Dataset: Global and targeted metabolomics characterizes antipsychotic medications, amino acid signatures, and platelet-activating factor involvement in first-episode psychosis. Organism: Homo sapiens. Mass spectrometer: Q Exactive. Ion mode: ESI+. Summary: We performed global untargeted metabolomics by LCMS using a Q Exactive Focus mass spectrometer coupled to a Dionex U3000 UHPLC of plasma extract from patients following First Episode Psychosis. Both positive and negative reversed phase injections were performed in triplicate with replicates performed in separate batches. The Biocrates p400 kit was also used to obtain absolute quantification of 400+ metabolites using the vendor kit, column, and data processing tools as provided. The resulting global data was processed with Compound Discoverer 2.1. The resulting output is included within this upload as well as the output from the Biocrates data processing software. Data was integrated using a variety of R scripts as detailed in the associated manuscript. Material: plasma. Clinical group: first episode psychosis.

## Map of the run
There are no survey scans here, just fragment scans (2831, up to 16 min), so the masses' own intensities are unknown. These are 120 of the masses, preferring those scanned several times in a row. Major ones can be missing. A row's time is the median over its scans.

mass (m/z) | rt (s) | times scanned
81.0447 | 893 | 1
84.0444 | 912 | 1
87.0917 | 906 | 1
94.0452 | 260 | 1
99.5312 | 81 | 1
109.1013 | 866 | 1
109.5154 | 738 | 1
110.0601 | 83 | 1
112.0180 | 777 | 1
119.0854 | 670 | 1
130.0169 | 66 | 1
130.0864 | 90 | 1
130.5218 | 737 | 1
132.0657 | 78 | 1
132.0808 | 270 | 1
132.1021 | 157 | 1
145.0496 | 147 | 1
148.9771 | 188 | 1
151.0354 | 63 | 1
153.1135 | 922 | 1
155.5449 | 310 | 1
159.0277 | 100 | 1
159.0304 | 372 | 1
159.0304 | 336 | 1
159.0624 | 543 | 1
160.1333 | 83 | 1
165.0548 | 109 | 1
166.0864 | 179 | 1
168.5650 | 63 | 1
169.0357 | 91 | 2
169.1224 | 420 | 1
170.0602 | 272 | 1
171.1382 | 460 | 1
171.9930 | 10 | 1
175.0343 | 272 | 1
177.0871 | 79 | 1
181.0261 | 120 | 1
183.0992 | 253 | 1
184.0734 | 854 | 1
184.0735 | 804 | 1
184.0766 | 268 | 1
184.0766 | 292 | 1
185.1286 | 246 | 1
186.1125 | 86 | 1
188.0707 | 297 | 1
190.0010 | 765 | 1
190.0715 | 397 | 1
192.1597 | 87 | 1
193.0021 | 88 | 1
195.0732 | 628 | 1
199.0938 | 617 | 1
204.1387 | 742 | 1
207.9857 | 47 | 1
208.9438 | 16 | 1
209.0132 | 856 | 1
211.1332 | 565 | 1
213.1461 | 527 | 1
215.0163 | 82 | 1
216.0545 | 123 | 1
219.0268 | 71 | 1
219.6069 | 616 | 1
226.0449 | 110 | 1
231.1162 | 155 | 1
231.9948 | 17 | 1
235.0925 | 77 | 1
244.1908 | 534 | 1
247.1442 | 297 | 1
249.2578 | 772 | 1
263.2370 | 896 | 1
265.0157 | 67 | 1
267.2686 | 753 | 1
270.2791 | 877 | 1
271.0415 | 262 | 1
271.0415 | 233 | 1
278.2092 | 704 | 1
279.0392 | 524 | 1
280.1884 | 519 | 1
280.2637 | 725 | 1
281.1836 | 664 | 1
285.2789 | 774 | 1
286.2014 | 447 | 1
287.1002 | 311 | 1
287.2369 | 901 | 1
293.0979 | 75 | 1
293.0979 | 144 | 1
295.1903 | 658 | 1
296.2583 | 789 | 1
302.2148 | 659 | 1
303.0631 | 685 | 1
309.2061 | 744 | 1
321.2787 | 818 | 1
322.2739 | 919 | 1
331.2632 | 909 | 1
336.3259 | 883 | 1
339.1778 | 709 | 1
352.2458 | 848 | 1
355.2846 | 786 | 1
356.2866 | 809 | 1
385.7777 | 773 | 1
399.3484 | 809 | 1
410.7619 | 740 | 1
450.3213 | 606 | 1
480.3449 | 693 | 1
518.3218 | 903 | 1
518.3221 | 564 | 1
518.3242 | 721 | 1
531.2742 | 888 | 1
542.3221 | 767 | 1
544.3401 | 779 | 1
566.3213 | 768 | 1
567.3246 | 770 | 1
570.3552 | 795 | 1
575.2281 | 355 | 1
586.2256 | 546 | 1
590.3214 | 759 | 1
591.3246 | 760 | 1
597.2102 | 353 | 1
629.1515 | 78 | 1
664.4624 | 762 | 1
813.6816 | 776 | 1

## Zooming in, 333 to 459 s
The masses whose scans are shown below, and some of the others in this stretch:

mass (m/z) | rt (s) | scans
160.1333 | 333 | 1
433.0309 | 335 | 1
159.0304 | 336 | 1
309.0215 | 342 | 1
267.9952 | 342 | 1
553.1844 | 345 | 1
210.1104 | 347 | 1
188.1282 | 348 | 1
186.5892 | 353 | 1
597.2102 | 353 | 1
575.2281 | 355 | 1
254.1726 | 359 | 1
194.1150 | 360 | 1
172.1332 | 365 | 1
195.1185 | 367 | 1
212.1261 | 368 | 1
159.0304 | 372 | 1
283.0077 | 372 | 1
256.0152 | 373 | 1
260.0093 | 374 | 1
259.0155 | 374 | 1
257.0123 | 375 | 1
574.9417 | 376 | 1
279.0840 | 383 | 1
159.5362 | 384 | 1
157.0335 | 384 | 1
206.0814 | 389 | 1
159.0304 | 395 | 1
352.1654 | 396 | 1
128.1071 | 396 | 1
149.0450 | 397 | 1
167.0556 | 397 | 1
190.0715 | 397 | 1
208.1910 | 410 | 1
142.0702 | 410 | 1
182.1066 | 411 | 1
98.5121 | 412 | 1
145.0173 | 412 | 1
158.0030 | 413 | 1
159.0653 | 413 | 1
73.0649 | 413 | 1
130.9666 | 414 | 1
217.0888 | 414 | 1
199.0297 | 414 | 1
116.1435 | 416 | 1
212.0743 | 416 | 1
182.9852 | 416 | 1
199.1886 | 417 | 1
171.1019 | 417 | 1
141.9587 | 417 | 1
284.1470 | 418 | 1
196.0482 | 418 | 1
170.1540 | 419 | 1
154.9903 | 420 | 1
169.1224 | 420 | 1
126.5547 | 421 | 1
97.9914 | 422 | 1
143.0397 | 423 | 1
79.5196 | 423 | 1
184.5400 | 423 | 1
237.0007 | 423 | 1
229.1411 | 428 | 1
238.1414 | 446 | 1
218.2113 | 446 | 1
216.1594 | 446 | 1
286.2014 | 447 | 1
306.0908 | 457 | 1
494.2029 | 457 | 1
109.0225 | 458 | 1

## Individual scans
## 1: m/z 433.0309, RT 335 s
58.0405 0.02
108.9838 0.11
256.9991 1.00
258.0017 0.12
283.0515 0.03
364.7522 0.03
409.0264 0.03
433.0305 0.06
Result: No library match. Ranked ion formulas (unconfirmed): C13H15N4O9P2+ 0.21. Precursor loses C6H8O6 to 256.9991.

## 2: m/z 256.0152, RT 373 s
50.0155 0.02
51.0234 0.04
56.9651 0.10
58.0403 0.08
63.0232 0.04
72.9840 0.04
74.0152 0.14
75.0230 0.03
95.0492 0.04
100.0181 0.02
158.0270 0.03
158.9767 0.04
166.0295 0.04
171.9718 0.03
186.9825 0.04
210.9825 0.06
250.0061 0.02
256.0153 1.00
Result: Tentatively lamotrigine, Nc1nnc(-c2cccc(Cl)c2Cl)c(N)n1 (C9H7Cl2N5, [M+H]+). Likely class: Benzene and substituted derivatives.
Candidates for C9H7Cl2N5 [M+H]+, with the chance of each: lamotrigine, Nc1nnc(-c2cccc(Cl)c2Cl)c(N)n1, p=68%; 6-(2,6-dichlorophenyl)-1,2,4-triazine-3,5-diamine, Nc1nnc(-c2c(Cl)cccc2Cl)c(N)n1, p=5%; 6-(2,4-dichlorophenyl)-1,2,4-triazine-3,5-diamine, Nc1nnc(-c2ccc(Cl)cc2Cl)c(N)n1, p=5%; none of these, p=22%
Peaks: 50.0155 C4H2+•; 51.0234 C4H3+; 63.0232 C5H3+ (C4H5Cl2N5 lost); 72.9840 C3H2Cl+ (C6H6ClN5 lost); 166.0295 C8H7ClN2+•; 171.9718 C7H4Cl2N+ (C2H4N4 lost); 186.9825 C7H5Cl2N2+ (C2H3N3 lost); 256.0153 C9H8Cl2N5+ (precursor)

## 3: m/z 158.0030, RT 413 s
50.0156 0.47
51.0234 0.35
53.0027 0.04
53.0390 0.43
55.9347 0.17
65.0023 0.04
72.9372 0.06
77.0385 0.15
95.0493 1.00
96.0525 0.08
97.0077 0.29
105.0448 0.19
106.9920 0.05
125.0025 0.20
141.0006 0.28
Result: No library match. No confident formula.

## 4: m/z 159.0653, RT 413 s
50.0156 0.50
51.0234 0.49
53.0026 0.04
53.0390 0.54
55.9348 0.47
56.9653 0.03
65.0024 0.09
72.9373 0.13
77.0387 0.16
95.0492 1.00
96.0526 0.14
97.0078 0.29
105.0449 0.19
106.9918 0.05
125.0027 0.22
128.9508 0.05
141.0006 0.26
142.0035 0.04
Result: C7H11O4+; most likely C7H10O4 as [M+H]+. No structure assigned.
Peaks: 50.0156 C4H2+•; 51.0234 C4H3+ (C3H8O4 lost); 53.0390 C4H5+ (C3H6O4 lost); 65.0024 C4HO+; 77.0387 C6H5+; 95.0492 C6H7O+ (CH2O2 + H2O lost)

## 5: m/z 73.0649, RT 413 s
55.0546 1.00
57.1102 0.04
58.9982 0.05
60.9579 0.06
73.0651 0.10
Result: C4H9O+; most likely C4H8O as [M+H]+. No structure assigned. Likely class: Organooxygen compounds.
Candidates for C4H8O [M+H]+, with the chance of each: 2-methylpropanal, CC(C)C=O, p=31%; Butanone, CCC(C)=O, p=10%; 3-Buten-1-ol, C=CCCO, p=8%; Cyclobutanol, OC1CCC1, p=6%; none of these, p=45%
Peaks: 55.0546 C4H7+ (H2O lost); 73.0651 C4H9O+ (precursor)

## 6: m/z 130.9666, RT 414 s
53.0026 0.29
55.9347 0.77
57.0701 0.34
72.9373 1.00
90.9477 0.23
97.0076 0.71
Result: Likely inorganic or metal-containing ion.

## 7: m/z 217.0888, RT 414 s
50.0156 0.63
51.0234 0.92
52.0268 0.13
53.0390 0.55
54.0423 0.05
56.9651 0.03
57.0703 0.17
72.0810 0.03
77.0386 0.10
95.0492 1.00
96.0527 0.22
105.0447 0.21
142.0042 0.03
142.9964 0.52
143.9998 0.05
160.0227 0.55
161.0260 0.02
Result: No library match. Ranked ion formulas (unconfirmed): C10H17O3S+ 0.14. Low-mass fragments fit 95.0492 C6H7O+, 57.0703 C4H9+, 53.0390 C4H5+, 51.0234 C4H3+.

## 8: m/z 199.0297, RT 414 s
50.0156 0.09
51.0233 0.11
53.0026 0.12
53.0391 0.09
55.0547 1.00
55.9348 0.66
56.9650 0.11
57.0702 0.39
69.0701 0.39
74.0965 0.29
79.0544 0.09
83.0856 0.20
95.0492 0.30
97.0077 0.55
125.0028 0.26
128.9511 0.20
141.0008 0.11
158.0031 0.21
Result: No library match. No confident formula.

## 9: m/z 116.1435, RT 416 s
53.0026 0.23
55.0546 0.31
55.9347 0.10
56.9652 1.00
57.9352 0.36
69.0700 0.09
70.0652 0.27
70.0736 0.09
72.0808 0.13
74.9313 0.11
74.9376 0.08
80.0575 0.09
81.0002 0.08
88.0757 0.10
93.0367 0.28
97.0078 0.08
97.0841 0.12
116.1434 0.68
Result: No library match. No confident formula. Low-mass fragments fit 72.0808 C4H10N+.

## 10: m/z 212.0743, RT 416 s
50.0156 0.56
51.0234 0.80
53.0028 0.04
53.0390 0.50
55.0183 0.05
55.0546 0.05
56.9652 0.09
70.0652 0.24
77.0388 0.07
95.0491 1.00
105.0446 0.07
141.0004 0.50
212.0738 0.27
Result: Tentative composition C10H14NO2S+.
Candidates for C10H13NO2S [M+H]+, with the chance of each: 1-(benzenesulfonyl)pyrrolidine, O=S(=O)(c1ccccc1)N1CCCC1, p=44%; none of these, p=56%
Peaks: 50.0156 C4H2+•; 51.0234 C4H3+ (C6H11NO2S lost); 53.0028 C3HO+ (C7H13NOS lost); 53.0390 C4H5+ (C6H9NO2S lost); 55.0183 C3H3O+ (C7H11NOS lost); 55.0546 C4H7+ (C6H7NO2S lost); 70.0652 C4H8N+ (C6H6O2S lost); 77.0388 C6H5+ (C4H9NO2S lost); 95.0491 C6H7O+ (C4H7NOS lost); 141.0004 C6H5O2S+ (C4H9N lost); 212.0738 C10H14NO2S+ (precursor)

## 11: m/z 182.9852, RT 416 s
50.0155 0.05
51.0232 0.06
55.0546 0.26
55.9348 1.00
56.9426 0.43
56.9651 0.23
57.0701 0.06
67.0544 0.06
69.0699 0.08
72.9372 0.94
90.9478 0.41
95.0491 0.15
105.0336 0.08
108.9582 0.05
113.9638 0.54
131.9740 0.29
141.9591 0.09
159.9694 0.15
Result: Likely inorganic or metal-containing ion.

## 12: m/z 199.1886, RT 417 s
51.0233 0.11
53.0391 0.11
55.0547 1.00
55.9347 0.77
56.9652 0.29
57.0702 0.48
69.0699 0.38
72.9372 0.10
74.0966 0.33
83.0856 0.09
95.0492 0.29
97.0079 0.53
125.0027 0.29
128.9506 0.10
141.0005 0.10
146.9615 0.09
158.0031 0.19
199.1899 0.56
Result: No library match. No confident formula. Low-mass fragments fit 74.0966 C4H12N+.

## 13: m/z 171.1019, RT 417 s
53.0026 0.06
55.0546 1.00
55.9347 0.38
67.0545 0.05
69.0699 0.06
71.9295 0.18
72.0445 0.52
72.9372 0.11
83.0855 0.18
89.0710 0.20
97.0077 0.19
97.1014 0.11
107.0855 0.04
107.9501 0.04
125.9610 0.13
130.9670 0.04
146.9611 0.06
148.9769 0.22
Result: Tentative composition C9H15O3+. Some main peaks are unassigned, so the spectrum may be mixed.

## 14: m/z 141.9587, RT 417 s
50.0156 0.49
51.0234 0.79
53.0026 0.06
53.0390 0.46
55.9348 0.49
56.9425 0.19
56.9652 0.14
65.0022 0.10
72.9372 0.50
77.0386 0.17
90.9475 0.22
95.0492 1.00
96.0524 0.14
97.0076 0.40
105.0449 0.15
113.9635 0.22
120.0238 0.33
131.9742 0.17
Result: Likely iron adduct ion: FeC3H4NO2+.

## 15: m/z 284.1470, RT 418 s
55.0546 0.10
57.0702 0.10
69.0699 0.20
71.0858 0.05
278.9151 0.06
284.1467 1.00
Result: Tentative composition C12H23NNaO5+. This ion alone may not settle the call.
Peaks: 55.0546 C4H7+; 57.0702 C4H9+; 69.0699 C5H9+; 71.0858 C5H11+; 284.1467 C12H23NNaO5+ (precursor)

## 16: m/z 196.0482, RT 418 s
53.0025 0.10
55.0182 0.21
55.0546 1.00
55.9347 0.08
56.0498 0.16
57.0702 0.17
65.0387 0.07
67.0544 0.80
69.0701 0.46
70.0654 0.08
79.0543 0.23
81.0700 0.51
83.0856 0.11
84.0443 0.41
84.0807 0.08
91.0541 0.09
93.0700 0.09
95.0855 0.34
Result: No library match. No confident formula. Low-mass fragments fit 91.0541 C7H7+, 84.0443 C4H6NO+, 65.0387 C5H5+, 56.0498 C3H6N+, 55.0182 C3H3O+. Commonly read as 84.0443 (glutamate or glutamine fragment), though other structures fit.

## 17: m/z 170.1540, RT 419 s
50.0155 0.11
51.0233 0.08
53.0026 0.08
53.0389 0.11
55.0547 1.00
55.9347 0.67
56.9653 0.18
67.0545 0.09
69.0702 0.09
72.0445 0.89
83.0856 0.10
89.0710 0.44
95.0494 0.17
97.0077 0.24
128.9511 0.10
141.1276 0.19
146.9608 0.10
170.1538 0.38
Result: C10H20NO+; most likely C10H19NO as [M+H]+. No structure assigned.
Peaks: 50.0155 C4H2+•; 51.0233 C4H3+; 53.0026 C3HO+; 53.0389 C4H5+ (C6H15NO lost); 55.0547 C4H7+ (C6H13NO lost); 67.0545 C5H7+ (C5H13NO lost); 69.0702 C5H9+ (C5H11NO lost); 72.0445 C3H6NO+ (C7H14 lost); 83.0856 C6H11+ (C4H9NO lost); 141.1276 C9H17O+ (CH3N lost); 170.1538 C10H20NO+ (precursor)

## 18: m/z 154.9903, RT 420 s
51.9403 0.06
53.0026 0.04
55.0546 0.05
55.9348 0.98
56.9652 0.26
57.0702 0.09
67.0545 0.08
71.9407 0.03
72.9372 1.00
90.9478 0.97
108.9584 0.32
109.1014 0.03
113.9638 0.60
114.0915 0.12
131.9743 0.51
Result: Likely inorganic or metal-containing ion.

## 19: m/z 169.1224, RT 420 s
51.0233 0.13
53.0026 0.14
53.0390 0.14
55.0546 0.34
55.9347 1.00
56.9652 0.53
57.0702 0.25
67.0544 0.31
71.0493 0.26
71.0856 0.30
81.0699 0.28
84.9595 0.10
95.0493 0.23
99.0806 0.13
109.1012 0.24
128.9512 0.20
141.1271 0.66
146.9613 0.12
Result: Ion formula C10H17O2+; adduct and structure open.
Peaks: 51.0233 C4H3+ (C6H14O2 lost); 53.0026 C3HO+ (C7H16O lost); 53.0390 C4H5+ (C6H12O2 lost); 55.0546 C4H7+ (C6H10O2 lost); 57.0702 C4H9+ (C6H8O2 lost); 67.0544 C5H7+ (C5H10O2 lost); 71.0493 C4H7O+ (C6H10O lost); 71.0856 C5H11+ (C5H6O2 lost); 81.0699 C6H9+ (C4H8O2 lost); 95.0493 C6H7O+ (C4H10O lost); 99.0806 C6H11O+ (C4H6O lost); 109.1012 C8H13+ (C2H4O2 lost); 141.1271 C9H17O+ (CO lost)

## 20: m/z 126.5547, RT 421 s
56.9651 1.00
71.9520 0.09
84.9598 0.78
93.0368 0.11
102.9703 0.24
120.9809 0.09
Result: Likely inorganic or metal-containing ion.

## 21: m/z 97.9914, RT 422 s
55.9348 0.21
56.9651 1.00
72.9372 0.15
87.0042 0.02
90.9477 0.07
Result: Likely inorganic or metal-containing ion.

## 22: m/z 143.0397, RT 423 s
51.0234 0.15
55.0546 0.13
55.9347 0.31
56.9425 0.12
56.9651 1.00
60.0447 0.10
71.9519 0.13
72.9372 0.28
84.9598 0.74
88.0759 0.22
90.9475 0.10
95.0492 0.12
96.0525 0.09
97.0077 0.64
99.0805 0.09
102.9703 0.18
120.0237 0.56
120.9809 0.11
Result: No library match. No confident formula. Low-mass fragments fit 95.0492 C6H7O+.

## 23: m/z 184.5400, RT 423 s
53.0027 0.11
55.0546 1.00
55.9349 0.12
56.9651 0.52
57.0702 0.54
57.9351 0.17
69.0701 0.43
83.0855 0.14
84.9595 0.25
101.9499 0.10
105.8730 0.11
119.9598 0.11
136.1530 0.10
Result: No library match. No confident formula.

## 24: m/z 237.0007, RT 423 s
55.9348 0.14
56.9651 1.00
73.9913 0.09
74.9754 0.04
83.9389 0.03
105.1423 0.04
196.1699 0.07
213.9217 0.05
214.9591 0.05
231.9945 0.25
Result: Likely inorganic or metal-containing ion.

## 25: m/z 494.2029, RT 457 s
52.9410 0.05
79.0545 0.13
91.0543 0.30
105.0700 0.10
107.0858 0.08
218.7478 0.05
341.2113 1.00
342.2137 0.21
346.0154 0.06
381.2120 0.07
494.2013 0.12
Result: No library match. No confident formula. Low-mass fragments fit 107.0858 C8H11+, 105.0700 C8H9+, 91.0543 C7H7+, 79.0545 C6H7+. Commonly read as 91.0543 (benzyl or tropylium), though other structures fit.

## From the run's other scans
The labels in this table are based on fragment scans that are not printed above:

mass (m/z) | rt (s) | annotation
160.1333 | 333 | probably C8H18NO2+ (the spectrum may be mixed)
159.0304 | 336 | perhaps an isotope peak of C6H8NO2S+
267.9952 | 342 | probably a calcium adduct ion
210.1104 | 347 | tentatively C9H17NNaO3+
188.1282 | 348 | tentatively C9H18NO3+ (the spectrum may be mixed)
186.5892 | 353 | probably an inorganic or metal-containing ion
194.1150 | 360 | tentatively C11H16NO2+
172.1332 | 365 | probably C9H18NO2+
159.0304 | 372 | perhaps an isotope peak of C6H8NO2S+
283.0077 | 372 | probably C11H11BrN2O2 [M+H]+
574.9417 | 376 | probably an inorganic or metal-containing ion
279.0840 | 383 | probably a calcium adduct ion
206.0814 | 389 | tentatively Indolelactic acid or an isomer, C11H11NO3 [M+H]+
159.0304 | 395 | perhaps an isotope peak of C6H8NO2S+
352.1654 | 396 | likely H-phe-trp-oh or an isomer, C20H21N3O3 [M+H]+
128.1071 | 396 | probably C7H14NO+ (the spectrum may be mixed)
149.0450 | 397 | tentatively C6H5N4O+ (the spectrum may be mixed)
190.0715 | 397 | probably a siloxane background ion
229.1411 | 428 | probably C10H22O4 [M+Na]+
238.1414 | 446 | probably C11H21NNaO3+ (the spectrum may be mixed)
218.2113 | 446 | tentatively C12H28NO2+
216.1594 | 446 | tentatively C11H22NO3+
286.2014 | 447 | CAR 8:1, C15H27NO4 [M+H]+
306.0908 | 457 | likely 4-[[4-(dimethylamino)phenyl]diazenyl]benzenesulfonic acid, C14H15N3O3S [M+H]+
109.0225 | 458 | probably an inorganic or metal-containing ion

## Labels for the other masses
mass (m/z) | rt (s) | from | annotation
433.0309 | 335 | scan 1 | not assigned
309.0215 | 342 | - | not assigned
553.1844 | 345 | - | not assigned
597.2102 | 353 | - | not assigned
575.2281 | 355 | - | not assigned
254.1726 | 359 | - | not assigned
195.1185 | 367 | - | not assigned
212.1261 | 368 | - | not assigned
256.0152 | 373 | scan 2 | tentatively lamotrigine, C9H7Cl2N5 [M+H]+
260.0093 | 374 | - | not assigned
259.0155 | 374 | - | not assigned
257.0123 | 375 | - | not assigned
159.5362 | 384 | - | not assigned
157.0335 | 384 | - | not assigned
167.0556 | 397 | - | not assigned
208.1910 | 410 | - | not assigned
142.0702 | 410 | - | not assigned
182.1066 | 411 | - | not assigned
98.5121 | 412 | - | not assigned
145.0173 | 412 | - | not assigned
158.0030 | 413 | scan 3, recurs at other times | not assigned (perhaps background, or a peak's tail)
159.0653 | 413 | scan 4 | probably C7H10O4 [M+H]+
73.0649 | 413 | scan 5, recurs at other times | probably C4H8O [M+H]+ (perhaps background, or a peak's tail)
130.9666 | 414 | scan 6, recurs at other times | probably an inorganic or metal-containing ion (perhaps background, or a peak's tail)
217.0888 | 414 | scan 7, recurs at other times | not assigned (perhaps background, or a peak's tail)
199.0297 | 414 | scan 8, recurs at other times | not assigned (perhaps background, or a peak's tail)
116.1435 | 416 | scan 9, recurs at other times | not assigned (perhaps background, or a peak's tail)
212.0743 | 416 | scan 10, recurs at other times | tentatively C10H14NO2S+ (perhaps background, or a peak's tail)
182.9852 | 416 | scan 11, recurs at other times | probably an inorganic or metal-containing ion (perhaps background, or a peak's tail)
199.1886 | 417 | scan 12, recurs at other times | not assigned (perhaps background, or a peak's tail)
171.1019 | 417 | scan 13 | tentatively C9H15O3+ (the spectrum may be mixed)
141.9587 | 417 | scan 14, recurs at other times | probably an iron adduct ion (perhaps background, or a peak's tail)
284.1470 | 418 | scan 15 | tentatively C12H23NNaO5+
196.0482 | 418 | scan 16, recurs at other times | not assigned (perhaps background, or a peak's tail)
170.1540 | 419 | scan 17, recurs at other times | probably C10H19NO [M+H]+ (perhaps background, or a peak's tail)
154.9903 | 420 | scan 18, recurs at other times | probably an inorganic or metal-containing ion (perhaps background, or a peak's tail)
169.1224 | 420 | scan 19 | C10H17O2+
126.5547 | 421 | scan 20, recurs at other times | probably an inorganic or metal-containing ion (perhaps background, or a peak's tail)
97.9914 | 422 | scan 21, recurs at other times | probably an inorganic or metal-containing ion (perhaps background, or a peak's tail)
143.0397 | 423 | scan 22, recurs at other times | not assigned (perhaps background, or a peak's tail)
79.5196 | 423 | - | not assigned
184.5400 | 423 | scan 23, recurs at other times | not assigned (perhaps background, or a peak's tail)
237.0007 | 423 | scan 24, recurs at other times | probably an inorganic or metal-containing ion (perhaps background, or a peak's tail)
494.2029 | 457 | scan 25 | not assigned